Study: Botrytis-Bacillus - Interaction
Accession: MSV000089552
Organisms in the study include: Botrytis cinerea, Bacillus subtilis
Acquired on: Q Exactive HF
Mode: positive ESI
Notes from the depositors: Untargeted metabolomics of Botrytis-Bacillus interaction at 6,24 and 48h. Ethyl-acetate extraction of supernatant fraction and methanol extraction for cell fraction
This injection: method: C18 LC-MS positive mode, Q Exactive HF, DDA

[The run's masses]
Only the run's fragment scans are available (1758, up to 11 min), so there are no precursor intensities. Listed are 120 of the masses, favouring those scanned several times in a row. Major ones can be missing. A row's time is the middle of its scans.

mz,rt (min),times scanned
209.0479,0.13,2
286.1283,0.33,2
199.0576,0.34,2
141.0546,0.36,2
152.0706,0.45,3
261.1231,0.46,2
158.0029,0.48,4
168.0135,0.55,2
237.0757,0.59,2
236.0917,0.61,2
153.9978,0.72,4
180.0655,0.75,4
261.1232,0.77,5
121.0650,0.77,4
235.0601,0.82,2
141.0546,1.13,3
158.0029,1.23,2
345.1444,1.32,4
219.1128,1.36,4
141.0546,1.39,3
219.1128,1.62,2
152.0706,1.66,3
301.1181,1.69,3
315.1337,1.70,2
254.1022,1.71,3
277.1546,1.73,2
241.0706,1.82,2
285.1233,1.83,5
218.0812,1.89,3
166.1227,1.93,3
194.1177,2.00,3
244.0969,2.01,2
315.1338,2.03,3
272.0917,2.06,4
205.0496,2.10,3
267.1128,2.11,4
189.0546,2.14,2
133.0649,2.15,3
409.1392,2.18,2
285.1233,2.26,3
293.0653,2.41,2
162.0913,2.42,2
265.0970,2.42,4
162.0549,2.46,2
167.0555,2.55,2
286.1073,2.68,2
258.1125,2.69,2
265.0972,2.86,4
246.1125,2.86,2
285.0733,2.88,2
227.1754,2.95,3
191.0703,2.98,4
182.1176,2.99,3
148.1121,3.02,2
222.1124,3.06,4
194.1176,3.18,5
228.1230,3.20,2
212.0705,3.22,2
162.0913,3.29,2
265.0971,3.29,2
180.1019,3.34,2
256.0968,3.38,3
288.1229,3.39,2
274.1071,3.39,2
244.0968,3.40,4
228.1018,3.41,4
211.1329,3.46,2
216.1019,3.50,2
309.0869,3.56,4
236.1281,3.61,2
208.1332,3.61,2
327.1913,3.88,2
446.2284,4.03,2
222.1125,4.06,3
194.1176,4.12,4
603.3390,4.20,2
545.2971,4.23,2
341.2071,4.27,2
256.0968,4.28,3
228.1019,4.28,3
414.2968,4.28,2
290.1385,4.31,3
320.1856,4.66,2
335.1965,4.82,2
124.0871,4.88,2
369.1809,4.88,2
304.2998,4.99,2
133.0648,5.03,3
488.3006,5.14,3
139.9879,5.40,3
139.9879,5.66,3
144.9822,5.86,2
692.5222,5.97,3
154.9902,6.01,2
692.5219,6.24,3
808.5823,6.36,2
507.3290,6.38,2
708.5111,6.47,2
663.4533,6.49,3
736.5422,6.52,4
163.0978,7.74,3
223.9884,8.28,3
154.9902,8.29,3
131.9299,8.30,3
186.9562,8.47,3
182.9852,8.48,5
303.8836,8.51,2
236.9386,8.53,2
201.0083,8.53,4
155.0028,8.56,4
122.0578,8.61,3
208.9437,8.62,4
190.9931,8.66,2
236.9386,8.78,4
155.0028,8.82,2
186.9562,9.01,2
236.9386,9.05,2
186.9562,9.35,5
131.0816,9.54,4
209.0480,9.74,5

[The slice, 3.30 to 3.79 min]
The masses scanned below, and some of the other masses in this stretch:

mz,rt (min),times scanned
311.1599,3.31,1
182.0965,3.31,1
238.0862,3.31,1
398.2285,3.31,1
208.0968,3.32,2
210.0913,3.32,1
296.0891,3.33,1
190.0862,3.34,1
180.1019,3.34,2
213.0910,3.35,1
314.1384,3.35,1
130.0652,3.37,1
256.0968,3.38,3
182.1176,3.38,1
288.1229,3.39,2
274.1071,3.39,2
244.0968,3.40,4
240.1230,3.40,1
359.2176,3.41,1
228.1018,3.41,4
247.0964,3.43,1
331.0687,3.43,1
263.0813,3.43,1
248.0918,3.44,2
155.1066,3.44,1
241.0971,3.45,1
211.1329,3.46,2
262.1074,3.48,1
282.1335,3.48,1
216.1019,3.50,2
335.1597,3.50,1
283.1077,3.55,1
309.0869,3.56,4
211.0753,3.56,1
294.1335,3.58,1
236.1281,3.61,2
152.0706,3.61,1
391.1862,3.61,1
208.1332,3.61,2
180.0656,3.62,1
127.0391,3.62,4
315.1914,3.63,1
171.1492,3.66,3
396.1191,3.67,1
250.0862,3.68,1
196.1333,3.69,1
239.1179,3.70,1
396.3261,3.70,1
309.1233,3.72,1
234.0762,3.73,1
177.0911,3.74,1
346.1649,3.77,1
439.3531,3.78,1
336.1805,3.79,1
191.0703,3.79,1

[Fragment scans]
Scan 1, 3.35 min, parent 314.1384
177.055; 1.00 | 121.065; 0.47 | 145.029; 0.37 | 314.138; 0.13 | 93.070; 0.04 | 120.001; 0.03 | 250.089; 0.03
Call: Ion formula C18H20NO4+; adduct and structure open. Class: Phenols.

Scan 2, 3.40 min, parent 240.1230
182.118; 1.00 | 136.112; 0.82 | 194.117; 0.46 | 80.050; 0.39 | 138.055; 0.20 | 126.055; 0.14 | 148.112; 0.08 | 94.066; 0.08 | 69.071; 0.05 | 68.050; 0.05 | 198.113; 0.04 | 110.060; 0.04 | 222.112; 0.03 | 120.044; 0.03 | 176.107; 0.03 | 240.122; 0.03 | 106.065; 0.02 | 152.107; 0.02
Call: Peaks explained: 182.118 C10H16NO2+, 136.112 C9H14N+. C12H18NO4+; most likely C12H17NO4 as [M+H]+. No structure assigned.
Candidates for C12H17NO4 [M+H]+, with the chance of each:
2-[2-(2-hydroxyacetyl)pyrrol-1-yl]-3-methylpentanoic acid, CCC(C)C(C(=O)O)n1cccc1C(=O)CO, p=0.12
none of these, p=0.88

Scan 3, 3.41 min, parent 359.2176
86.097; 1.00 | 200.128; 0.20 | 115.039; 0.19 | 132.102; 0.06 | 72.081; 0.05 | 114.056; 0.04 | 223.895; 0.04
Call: Peaks explained: 200.128 C10H18NO3+, 86.097 C5H12N+. C17H31N2O6+; most likely C17H30N2O6 as [M+H]+. No structure assigned.
Candidates for C17H30N2O6 [M+H]+, with the chance of each:
CCC(C)C(NC(=O)C(NC(=O)CCCC(=O)O)C(C)CC)C(=O)O (in silico), p=0.12
none of these, p=0.88

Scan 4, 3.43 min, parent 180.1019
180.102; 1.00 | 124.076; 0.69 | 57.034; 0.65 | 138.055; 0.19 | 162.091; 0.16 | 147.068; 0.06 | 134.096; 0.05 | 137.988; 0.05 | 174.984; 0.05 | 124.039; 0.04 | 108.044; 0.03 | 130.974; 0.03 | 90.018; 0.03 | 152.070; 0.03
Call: C10H14NO2+; most likely C10H13NO2 as [M+H]+. No structure assigned.

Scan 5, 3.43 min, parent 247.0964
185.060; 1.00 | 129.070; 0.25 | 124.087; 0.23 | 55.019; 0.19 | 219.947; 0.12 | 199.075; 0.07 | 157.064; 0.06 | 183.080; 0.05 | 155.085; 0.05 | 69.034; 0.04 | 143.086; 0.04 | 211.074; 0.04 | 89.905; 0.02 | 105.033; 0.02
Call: Ion formula C14H15O4+; adduct and structure open.

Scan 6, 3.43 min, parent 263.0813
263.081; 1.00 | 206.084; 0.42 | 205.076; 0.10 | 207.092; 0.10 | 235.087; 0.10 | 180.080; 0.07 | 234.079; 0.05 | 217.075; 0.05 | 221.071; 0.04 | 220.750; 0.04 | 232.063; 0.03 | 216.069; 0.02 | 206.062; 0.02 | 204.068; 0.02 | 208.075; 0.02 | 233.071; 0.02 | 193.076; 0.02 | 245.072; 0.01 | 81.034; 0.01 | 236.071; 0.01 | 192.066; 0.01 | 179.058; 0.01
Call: Assigned ions: 235.087 C15H11N2O+, 207.092 C14H11N2+, 205.076 C14H9N2+. Ion formula C16H11N2O2+; adduct and structure open.

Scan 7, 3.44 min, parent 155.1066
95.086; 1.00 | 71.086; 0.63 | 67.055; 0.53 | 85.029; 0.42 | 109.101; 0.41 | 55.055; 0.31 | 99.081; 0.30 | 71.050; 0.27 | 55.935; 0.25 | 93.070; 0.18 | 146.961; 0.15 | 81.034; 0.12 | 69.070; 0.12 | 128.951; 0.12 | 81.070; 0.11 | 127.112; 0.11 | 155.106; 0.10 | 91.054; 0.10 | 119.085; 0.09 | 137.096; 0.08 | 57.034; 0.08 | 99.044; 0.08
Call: Ion formula C9H15O2+; adduct and structure open.
Candidates, with the chance of each:
5-pentyl-3H-furan-2-one, CCCCCC1=CCC(=O)O1 as [M+H]+, p=0.10
4-oxononanoic acid, CCCCCC(=O)CCC(=O)O as [M+H-H2O]+, p=0.06
none of these, p=0.84

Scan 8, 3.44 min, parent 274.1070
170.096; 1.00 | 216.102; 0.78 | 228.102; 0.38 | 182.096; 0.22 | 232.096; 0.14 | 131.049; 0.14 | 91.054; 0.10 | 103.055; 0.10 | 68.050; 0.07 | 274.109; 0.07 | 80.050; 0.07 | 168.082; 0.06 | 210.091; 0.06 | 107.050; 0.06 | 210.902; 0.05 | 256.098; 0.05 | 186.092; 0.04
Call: C15H16NO4+; most likely C15H15NO4 as [M+H]+. No structure assigned.
Candidates for C15H15NO4 [M+H]+, with the chance of each:
O=C(CO)c1cccn1C(Cc1ccccc1)C(=O)O (in silico), p=0.19
O=C(CO)c1ccn(C(Cc2ccccc2)C(=O)O)c1 (in silico), p=0.03
none of these, p=0.78

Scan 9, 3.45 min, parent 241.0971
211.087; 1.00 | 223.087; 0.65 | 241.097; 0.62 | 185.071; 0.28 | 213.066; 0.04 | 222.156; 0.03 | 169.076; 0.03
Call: C14H13N2O2+; most likely C14H12N2O2 as [M+H]+. No structure assigned.
Candidates for C14H12N2O2 [M+H]+, with the chance of each:
3-hydroxy-1-(9H-pyrido[3,4-b]indol-1-yl)propan-1-one, O=C(CCO)c1nccc2c1[nH]c1ccccc12 (in silico), p=0.21
none of these, p=0.79

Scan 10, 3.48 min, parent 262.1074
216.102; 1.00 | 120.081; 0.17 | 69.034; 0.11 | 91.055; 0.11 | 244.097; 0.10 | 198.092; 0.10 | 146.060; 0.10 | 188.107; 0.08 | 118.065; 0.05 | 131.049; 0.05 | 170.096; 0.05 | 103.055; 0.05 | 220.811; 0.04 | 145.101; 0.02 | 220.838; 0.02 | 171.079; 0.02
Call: Fragments: 216.102 C13H14NO2+, 120.081 C8H10N+, 91.055 C7H7+, 69.034 C4H5O+. Ion formula C14H16NO4+; adduct and structure open.
Candidates for C14H15NO4 [M+H]+, with the chance of each:
CC1CC(=O)N(C(Cc2ccccc2)C(=O)O)C1=O, p=0.24
none of these, p=0.76

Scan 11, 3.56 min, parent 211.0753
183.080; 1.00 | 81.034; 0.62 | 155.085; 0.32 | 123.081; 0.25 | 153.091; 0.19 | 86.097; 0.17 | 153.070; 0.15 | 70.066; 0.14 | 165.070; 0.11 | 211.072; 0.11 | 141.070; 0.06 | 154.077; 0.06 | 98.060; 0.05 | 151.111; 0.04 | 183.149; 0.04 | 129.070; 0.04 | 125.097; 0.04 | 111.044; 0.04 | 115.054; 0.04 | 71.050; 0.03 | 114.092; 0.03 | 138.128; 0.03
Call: Peaks explained: 183.080 C13H11O+, 81.034 C5H5O+. The ion is best explained as C14H11O2+.

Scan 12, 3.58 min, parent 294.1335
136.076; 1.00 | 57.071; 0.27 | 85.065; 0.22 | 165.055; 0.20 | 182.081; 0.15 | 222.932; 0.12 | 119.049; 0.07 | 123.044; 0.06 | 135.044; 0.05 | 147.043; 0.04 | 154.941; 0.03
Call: Fragment formulas: 165.055 C9H9O3+, 136.076 C8H10NO+, 85.065 C5H9O+, 57.071 C4H9+. C15H20NO5+; most likely C15H19NO5 as [M+H]+. No structure assigned.

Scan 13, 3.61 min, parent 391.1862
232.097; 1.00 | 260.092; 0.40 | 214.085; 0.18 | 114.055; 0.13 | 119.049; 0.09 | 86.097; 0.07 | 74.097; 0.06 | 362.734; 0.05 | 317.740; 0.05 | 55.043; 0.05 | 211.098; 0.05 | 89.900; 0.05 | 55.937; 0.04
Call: C20H27N2O6+; most likely C20H26N2O6 as [M+H]+. No structure assigned. Class: Carboxylic acids and derivatives.

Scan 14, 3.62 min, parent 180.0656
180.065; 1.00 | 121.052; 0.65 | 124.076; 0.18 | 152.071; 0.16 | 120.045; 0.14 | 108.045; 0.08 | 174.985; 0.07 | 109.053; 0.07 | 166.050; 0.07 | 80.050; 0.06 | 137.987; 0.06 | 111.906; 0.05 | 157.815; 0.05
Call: Assigned product ions: 152.071 C8H10NO2+, 124.076 C7H10NO+, 120.045 C7H6NO+, 108.045 C6H6NO+. Ion formula C9H10NO3+; adduct and structure open.

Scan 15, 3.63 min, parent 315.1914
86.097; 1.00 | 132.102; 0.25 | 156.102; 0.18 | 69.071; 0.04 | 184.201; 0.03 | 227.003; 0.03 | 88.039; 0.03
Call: C15H27N2O5+; most likely C15H26N2O5 as [M+H]+. No structure assigned. Class: Carboxylic acids and derivatives.

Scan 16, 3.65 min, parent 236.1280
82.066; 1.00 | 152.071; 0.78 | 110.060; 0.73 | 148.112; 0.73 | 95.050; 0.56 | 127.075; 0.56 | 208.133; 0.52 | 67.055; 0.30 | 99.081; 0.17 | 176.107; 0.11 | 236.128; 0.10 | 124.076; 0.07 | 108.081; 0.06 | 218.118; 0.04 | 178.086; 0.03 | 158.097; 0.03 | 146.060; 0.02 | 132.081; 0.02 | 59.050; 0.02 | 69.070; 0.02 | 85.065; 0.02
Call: C13H18NO3+; most likely C13H17NO3 as [M+H]+. No structure assigned.

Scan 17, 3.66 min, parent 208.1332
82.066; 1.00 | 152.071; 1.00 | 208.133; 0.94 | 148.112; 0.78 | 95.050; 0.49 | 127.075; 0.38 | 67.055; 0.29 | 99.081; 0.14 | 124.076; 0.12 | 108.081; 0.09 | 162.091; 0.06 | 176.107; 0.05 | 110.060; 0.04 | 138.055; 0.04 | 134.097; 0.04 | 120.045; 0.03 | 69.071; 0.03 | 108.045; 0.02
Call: Ion formula C12H18NO2+; adduct and structure open.

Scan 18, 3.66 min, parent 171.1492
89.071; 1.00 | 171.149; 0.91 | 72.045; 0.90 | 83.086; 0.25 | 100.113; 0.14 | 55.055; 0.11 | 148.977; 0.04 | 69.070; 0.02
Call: C9H19N2O+; most likely C9H18N2O as [M+H]+. No structure assigned.
Candidates for C9H18N2O [M+H]+, with the chance of each:
3-Cyclohexyl-1,1-dimethylurea, CN(C)C(=O)NC1CCCCC1, p=0.28
none of these, p=0.72

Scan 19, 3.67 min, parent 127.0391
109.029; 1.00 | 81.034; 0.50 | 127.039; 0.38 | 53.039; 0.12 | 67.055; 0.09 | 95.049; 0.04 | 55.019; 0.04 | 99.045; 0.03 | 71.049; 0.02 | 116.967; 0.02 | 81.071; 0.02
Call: Assigned product ions: 109.029 C6H5O2+, 81.034 C5H5O+, 53.039 C4H5+. Ion formula C6H7O3+; adduct and structure open. May be an in-source fragment.

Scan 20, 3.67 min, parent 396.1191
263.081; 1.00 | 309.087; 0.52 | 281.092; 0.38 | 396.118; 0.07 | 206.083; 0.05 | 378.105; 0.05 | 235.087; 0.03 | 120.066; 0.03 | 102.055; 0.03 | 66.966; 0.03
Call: C20H18N3O6+; most likely C20H17N3O6 as [M+H]+. No structure assigned.
Candidates for C20H17N3O6 [M+H]+, with the chance of each:
O=C(NC(CO)C(=O)O)c1cc2c([nH]c3ccccc32)c(-c2ccc(CO)o2)n1 (in silico), p=0.20
none of these, p=0.80

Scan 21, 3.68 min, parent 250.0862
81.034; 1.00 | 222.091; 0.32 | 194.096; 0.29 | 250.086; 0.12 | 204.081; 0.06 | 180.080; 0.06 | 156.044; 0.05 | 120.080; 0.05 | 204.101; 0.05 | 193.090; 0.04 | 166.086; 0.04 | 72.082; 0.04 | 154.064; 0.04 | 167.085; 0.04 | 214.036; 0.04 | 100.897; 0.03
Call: Fragments: 222.091 C15H12NO+, 204.081 C15H10N+, 194.096 C14H12N+, 156.044 C10H6NO+, 154.064 C11H8N+, 81.034 C5H5O+. Ion formula C16H12NO2+; adduct and structure open.

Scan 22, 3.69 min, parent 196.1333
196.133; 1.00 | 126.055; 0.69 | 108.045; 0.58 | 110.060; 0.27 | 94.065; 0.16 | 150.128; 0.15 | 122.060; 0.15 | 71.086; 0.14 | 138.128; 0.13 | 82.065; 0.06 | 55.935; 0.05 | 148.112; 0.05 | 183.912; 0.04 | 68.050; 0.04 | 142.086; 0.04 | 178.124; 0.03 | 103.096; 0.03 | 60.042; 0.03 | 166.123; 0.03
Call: Assigned ions: 126.055 C6H8NO2+, 110.060 C6H8NO+, 108.045 C6H6NO+. Ion formula C11H18NO2+; adduct and structure open.

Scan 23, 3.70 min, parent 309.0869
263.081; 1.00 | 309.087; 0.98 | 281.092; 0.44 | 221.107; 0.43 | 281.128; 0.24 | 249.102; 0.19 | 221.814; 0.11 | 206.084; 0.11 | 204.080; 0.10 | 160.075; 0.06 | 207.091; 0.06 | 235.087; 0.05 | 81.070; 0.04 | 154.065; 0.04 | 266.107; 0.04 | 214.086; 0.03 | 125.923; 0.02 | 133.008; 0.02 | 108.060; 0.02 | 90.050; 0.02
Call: Ion formula C17H13N2O4+; adduct and structure open.

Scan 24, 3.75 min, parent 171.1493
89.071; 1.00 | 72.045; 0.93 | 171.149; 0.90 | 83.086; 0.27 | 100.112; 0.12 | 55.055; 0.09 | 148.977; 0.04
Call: Peaks explained: 89.071 C3H9N2O+, 72.045 C3H6NO+. C9H19N2O+; most likely C9H18N2O as [M+H]+. No structure assigned.
Candidates for C9H18N2O [M+H]+, with the chance of each:
3-Cyclohexyl-1,1-dimethylurea, CN(C)C(=O)NC1CCCCC1, p=0.28
none of these, p=0.72

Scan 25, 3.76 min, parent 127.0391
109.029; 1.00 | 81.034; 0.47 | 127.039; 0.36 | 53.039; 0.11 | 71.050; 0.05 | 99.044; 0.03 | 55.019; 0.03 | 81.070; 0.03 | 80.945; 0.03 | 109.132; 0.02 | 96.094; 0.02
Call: Peaks explained: 109.029 C6H5O2+, 81.034 C5H5O+, 71.050 C4H7O+, 53.039 C4H5+. Ion formula C6H7O3+; adduct and structure open. May be an in-source fragment.

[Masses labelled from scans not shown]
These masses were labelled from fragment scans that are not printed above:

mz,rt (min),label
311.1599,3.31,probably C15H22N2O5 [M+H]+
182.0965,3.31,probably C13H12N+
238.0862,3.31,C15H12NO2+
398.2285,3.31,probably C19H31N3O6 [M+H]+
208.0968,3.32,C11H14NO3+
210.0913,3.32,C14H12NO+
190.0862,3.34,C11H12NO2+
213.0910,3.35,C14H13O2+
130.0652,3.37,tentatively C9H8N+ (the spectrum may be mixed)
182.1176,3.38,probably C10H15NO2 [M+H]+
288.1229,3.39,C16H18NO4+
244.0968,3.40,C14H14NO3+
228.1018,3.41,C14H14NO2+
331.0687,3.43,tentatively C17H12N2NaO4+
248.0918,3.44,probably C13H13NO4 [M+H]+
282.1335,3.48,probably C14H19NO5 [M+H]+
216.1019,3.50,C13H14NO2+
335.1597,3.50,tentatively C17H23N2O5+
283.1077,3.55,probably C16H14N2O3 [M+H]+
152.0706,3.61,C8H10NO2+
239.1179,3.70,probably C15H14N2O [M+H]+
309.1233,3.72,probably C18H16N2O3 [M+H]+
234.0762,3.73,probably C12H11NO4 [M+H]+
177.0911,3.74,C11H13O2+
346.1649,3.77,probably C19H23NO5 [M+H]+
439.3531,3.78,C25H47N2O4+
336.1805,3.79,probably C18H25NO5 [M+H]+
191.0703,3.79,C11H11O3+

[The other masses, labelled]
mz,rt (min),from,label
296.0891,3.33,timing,probably [M+Na]+ of the molecule that gives 274.1071 (C15H15NO4)
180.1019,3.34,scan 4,probably C10H13NO2 [M+H]+
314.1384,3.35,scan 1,C18H20NO4+
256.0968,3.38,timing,probably [M+H-H2O]+ of the molecule that gives 274.1071 (C15H15NO4)
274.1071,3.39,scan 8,probably C15H15NO4 [M+H]+
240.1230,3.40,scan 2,probably C12H17NO4 [M+H]+
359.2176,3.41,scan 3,probably C17H30N2O6 [M+H]+
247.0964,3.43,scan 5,C14H15O4+
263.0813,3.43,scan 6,C16H11N2O2+
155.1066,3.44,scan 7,C9H15O2+
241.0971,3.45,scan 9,probably C14H12N2O2 [M+H]+
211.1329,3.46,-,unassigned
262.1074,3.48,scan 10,C14H16NO4+
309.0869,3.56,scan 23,C17H13N2O4+
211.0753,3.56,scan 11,C14H11O2+
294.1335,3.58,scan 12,probably C15H19NO5 [M+H]+
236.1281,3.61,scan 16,probably C13H17NO3 [M+H]+
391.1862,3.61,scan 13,probably C20H26N2O6 [M+H]+
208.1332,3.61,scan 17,C12H18NO2+
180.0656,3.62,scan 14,C9H10NO3+
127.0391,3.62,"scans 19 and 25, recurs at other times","C6H7O3+ (perhaps background, or a peak's tail)"
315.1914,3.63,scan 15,probably C15H26N2O5 [M+H]+
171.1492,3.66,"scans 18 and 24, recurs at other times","probably C9H18N2O [M+H]+ (perhaps background, or a peak's tail)"
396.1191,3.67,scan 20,probably C20H17N3O6 [M+H]+
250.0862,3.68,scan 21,C16H12NO2+
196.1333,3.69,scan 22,C11H18NO2+
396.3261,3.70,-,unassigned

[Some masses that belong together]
- At 3.39 min, 3 masses probably come from one molecule, C15H15NO4: 274.1071 [M+H]+, 296.0891 [M+Na]+ and 256.0968 [M+H-H2O]+.